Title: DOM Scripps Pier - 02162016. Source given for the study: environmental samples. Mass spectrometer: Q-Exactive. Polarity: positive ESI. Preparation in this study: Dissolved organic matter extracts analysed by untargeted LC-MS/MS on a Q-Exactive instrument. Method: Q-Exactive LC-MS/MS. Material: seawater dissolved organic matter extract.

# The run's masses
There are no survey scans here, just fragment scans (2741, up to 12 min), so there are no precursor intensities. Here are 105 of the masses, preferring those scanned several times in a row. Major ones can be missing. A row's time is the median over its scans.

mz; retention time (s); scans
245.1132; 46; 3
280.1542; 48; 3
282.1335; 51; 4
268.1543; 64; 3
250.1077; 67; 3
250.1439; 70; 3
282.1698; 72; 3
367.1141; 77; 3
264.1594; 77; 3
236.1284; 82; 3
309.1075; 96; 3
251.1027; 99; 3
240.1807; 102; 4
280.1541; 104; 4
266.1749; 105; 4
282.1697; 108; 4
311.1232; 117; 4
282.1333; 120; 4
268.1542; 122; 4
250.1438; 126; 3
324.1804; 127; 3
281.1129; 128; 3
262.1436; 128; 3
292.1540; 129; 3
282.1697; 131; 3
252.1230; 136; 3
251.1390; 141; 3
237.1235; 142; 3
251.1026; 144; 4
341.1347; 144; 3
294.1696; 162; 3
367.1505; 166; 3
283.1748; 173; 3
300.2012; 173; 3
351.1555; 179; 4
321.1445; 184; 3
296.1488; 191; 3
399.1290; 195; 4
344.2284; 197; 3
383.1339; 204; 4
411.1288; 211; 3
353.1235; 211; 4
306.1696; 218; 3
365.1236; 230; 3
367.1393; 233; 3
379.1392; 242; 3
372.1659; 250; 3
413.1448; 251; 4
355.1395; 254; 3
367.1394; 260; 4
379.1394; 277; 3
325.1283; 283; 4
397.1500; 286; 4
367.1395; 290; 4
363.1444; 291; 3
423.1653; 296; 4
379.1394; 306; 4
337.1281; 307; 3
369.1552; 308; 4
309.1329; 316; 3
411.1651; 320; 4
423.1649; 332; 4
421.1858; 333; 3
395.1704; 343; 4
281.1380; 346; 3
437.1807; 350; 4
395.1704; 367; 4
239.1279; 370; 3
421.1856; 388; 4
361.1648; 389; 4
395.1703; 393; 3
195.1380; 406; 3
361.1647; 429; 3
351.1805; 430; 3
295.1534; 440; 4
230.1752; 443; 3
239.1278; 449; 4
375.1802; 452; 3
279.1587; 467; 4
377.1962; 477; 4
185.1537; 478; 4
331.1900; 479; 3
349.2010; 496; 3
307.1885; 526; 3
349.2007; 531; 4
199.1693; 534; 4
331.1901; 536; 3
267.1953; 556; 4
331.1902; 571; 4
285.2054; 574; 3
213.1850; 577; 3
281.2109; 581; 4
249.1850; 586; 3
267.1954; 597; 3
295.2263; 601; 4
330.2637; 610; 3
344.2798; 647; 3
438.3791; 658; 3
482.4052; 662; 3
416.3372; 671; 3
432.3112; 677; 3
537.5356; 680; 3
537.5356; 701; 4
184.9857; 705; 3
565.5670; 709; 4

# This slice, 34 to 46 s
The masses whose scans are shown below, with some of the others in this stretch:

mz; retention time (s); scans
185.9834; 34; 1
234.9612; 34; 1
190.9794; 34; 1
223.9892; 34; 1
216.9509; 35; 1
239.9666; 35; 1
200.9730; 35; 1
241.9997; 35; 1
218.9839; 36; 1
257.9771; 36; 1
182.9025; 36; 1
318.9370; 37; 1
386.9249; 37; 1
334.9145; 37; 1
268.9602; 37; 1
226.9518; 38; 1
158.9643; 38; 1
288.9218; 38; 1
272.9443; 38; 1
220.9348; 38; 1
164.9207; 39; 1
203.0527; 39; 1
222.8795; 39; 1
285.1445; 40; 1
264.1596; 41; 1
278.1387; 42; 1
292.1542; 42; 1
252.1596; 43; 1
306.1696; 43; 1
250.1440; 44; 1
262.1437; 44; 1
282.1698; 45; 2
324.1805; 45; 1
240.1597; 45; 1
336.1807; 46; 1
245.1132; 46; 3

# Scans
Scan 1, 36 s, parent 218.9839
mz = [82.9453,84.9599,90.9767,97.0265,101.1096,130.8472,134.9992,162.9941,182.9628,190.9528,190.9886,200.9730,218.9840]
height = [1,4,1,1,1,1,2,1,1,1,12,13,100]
Likely inorganic or metal-containing ion.

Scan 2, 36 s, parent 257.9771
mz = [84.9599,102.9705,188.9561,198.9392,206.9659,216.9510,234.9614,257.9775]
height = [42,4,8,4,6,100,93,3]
Likely inorganic or metal-containing ion.

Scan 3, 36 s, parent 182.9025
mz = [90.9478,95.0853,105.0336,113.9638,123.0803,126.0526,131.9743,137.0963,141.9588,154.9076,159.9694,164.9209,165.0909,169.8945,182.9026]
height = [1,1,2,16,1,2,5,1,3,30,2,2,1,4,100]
Likely inorganic or metal-containing ion.

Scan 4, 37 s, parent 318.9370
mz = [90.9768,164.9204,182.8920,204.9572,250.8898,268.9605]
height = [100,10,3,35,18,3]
Likely inorganic or metal-containing ion.

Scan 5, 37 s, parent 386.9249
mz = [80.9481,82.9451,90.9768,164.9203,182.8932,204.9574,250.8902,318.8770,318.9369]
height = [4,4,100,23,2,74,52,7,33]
Likely inorganic or metal-containing ion.

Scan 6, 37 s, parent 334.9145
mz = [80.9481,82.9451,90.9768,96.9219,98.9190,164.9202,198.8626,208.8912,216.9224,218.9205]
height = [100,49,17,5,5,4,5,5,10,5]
Likely inorganic or metal-containing ion.

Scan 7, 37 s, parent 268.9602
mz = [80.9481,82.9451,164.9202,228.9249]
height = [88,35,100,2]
Likely inorganic or metal-containing ion.

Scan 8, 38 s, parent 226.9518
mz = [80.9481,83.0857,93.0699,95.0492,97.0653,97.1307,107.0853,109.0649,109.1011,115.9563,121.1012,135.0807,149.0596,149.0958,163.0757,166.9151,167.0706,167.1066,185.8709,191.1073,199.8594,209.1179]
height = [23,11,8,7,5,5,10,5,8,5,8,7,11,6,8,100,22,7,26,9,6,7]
Likely salt cluster ion. A better scan would help confirm this.

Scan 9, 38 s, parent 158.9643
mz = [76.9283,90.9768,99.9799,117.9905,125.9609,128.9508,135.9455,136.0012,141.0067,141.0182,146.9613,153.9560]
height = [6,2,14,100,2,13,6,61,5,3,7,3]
Likely salt cluster ion. A better scan would help confirm this.

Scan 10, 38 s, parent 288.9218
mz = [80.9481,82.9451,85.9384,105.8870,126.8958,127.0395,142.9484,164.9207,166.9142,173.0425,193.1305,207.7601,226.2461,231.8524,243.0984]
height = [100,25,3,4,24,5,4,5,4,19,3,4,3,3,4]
Likely inorganic or metal-containing ion.

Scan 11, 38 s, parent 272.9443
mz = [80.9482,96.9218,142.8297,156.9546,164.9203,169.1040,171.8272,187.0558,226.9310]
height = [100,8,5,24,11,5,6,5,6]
Likely inorganic or metal-containing ion.

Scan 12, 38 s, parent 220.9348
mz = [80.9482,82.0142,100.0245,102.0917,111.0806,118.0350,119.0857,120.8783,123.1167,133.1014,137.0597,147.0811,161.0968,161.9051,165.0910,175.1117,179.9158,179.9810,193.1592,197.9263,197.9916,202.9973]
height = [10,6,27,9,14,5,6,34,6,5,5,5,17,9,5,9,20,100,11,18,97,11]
Likely inorganic or metal-containing ion. A better scan would help confirm this.

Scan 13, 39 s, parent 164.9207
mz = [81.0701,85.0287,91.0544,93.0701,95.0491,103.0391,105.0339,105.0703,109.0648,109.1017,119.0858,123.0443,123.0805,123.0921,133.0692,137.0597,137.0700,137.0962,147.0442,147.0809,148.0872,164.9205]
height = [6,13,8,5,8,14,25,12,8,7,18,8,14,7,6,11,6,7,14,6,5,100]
No annotation.

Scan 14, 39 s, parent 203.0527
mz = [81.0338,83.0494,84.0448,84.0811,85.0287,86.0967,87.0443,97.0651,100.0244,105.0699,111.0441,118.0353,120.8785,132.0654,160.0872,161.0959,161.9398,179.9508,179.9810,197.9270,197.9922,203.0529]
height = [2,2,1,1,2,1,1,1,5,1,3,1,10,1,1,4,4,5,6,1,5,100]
Low-mass fragments fit 105.0699 C8H9+, 87.0443 C4H7O2+, 84.0448 C4H6NO+.

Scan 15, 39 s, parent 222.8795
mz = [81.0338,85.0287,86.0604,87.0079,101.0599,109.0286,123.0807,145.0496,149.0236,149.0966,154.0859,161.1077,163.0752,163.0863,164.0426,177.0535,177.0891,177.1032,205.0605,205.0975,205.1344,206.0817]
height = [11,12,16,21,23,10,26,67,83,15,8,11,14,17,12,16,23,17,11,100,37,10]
No confident match or formula.

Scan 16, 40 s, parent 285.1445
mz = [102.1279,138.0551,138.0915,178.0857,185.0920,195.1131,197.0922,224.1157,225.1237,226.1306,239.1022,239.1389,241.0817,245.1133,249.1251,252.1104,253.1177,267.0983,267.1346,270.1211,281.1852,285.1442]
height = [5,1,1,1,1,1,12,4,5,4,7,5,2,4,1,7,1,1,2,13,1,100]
Likely Palythene, CC=CNC1=C(OC)C(=NCC(=O)O)CC(O)(CO)C1 (C13H20N2O5, [M+H]+). Class: Carboxylic acids and derivatives.
Peak assignments: 285.1442 = precursor | 270.1211 = C12H18N2O5+• | 267.1346 = C13H19N2O4+ loss of H2O | 253.1177 = C12H17N2O4+ loss of CH4O | 252.1104 = C12H16N2O4+• | 245.1133 = C10H17N2O5+ loss of C3H4 | 241.0817 = C10H13N2O5+ loss of C3H8 | 239.1389 = C12H19N2O3+ loss of CH2O2 | 239.1022 = C11H15N2O4+ loss of C2H6O | 226.1306 = C11H18N2O3+• | 225.1237 = C11H17N2O3+ loss of C2H4O2 | 224.1157 = C11H16N2O3+• | 197.0922 = C9H13N2O3+ loss of C4H8O2 | 195.1131 = C10H15N2O2+ loss of C3H6O3 | 185.0920 = C8H13N2O3+ | 178.0857 = C10H12NO2+ | 138.0915 = C8H12NO+ | 138.0551 = C7H8NO2+ | 102.1279 = C6H16N+
Possible structures for C13H20N2O5 [M+H]+ (probability): Palythene, CC=CNC1=C(OC)C(=NCC(=O)O)CC(O)(CO)C1 (0.74) | none of these (0.26)

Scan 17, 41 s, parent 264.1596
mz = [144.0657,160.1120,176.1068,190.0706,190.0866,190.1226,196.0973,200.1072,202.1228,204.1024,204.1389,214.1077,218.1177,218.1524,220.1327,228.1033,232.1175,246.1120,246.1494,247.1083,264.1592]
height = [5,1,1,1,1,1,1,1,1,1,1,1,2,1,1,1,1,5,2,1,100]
Composition C15H22NO3+; not identified further.
Peak assignments: 264.1592 = precursor | 246.1494 = C15H20NO2+ loss of H2O | 220.1327 = C13H18NO2+ loss of C2H4O | 218.1177 = C13H16NO2+ loss of C2H6O | 204.1389 = C13H18NO+ loss of C2H4O2 | 204.1024 = C12H14NO2+ loss of C3H8O | 202.1228 = C13H16NO+ loss of C2H6O2 | 200.1072 = C13H14NO+ | 196.0973 = C10H14NO3+ loss of C5H8 | 190.1226 = C12H16NO+ loss of C3H6O2 | 190.0866 = C11H12NO2+ loss of C4H10O | 176.1068 = C11H14NO+ loss of C4H8O2 | 160.1120 = C11H14N+ | 144.0657 = C6H10NO3+

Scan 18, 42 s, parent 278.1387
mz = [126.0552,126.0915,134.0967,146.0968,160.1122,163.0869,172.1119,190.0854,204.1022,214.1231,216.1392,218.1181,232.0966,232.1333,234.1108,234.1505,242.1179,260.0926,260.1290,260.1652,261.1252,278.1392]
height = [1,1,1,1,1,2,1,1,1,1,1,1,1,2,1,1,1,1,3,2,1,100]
Best ion formula, uncertain: C15H20NO4+.
Peak assignments: 278.1392 = precursor | 260.1290 = C15H18NO3+ loss of H2O | 242.1179 = C15H16NO2+ loss of 2 H2O | 232.1333 = C14H18NO2+ loss of CH2O2 | 232.0966 = C13H14NO3+ loss of C2H6O | 218.1181 = C13H16NO2+ loss of C2H4O2 | 216.1392 = C14H18NO+ loss of CH2O3 | 214.1231 = C14H16NO+ loss of CH2O2 + H2O | 204.1022 = C12H14NO2+ loss of C3H6O2 | 172.1119 = C12H14N+ | 160.1122 = C11H14N+ | 146.0968 = C10H12N+ | 134.0967 = C9H12N+ | 126.0915 = C7H12NO+ | 126.0552 = C6H8NO2+

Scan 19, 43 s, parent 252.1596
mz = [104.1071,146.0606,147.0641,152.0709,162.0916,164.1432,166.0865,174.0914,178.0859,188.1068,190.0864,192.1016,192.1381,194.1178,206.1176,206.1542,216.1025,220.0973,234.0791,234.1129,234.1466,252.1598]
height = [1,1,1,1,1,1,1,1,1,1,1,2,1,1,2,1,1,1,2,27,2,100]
Best ion formula, uncertain: C14H22NO3+.

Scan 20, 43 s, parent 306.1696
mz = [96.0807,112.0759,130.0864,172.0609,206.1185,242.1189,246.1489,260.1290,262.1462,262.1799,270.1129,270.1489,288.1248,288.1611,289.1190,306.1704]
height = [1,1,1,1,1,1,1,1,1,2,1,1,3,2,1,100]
Composition C17H24NO4+; not identified further.
Peak assignments: 306.1704 = precursor | 270.1489 = C17H20NO2+ loss of 2 H2O | 262.1799 = C16H24NO2+ loss of CO2 | 260.1290 = C15H18NO3+ loss of C2H6O | 246.1489 = C15H20NO2+ loss of C2H4O2 | 206.1185 = C12H16NO2+ | 172.0609 = C7H10NO4+ | 130.0864 = C6H12NO2+ | 112.0759 = C6H10NO+ | 96.0807 = C6H10N+
Possible structures for C17H23NO4 [M+H]+ (probability): CC1=CC(C2CCC3C4C(CCCN23)OC(=O)C4C)OC1=O (0.18) | CCC1C2OC(=O)C(C)C2C2=CC(=O)N3CCCCC1C23O (0.16) | CCC1C2=C3N(CCCC2)C(=O)CC3(O)C2C(C)C(=O)OC12 (0.04) | none of these (0.62)

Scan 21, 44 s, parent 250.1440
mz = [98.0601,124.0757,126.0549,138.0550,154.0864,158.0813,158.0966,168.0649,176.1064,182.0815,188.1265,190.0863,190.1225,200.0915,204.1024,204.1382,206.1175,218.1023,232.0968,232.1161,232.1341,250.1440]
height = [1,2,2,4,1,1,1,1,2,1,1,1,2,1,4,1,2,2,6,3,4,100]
Composition C14H20NO3+; not identified further.
Peak assignments: 250.1440 = precursor | 232.1341 = C14H18NO2+ loss of H2O | 206.1175 = C12H16NO2+ loss of C2H4O | 204.1382 = C13H18NO+ loss of CH2O2 | 204.1024 = C12H14NO2+ loss of C2H6O | 190.1225 = C12H16NO+ loss of C2H4O2 | 190.0863 = C11H12NO2+ loss of C3H8O | 182.0815 = C9H12NO3+ loss of C5H8 | 176.1064 = C11H14NO+ loss of C3H6O2 | 168.0649 = C8H10NO3+ loss of C6H10 | 158.0966 = C11H12N+ loss of C3H8O3 | 158.0813 = C7H12NO3+ loss of C7H8 | 154.0864 = C8H12NO2+ loss of C6H8O | 138.0550 = C7H8NO2+ | 126.0549 = C6H8NO2+ | 124.0757 = C7H10NO+ | 98.0601 = C5H8NO+

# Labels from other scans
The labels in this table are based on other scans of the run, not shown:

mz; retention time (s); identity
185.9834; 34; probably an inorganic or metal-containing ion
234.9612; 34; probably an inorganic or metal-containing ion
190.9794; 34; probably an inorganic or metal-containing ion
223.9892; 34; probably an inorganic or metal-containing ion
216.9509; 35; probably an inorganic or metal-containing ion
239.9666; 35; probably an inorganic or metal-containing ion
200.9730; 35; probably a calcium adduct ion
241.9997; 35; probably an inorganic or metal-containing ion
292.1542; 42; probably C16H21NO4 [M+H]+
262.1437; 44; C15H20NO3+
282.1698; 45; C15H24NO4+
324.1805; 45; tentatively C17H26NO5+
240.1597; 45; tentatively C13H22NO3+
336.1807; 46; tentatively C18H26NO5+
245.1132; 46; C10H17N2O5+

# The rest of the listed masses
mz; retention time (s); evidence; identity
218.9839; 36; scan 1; probably an inorganic or metal-containing ion
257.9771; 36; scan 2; probably an inorganic or metal-containing ion
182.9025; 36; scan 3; probably an inorganic or metal-containing ion
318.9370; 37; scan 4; probably an inorganic or metal-containing ion
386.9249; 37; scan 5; probably an inorganic or metal-containing ion
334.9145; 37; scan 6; probably an inorganic or metal-containing ion
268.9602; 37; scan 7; probably an inorganic or metal-containing ion
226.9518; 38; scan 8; probably a salt cluster ion
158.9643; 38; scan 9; probably a salt cluster ion
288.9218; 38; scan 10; probably an inorganic or metal-containing ion
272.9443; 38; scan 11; probably an inorganic or metal-containing ion
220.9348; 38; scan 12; probably an inorganic or metal-containing ion
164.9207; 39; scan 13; unknown
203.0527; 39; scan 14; unknown
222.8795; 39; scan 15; unknown
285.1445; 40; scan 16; likely Palythene, C13H20N2O5 [M+H]+
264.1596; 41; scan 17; C15H22NO3+
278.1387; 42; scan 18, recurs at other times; tentatively C15H20NO4+ (perhaps background, or a peak's tail)
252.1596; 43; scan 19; tentatively C14H22NO3+
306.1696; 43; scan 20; C17H24NO4+
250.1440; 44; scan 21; C14H20NO3+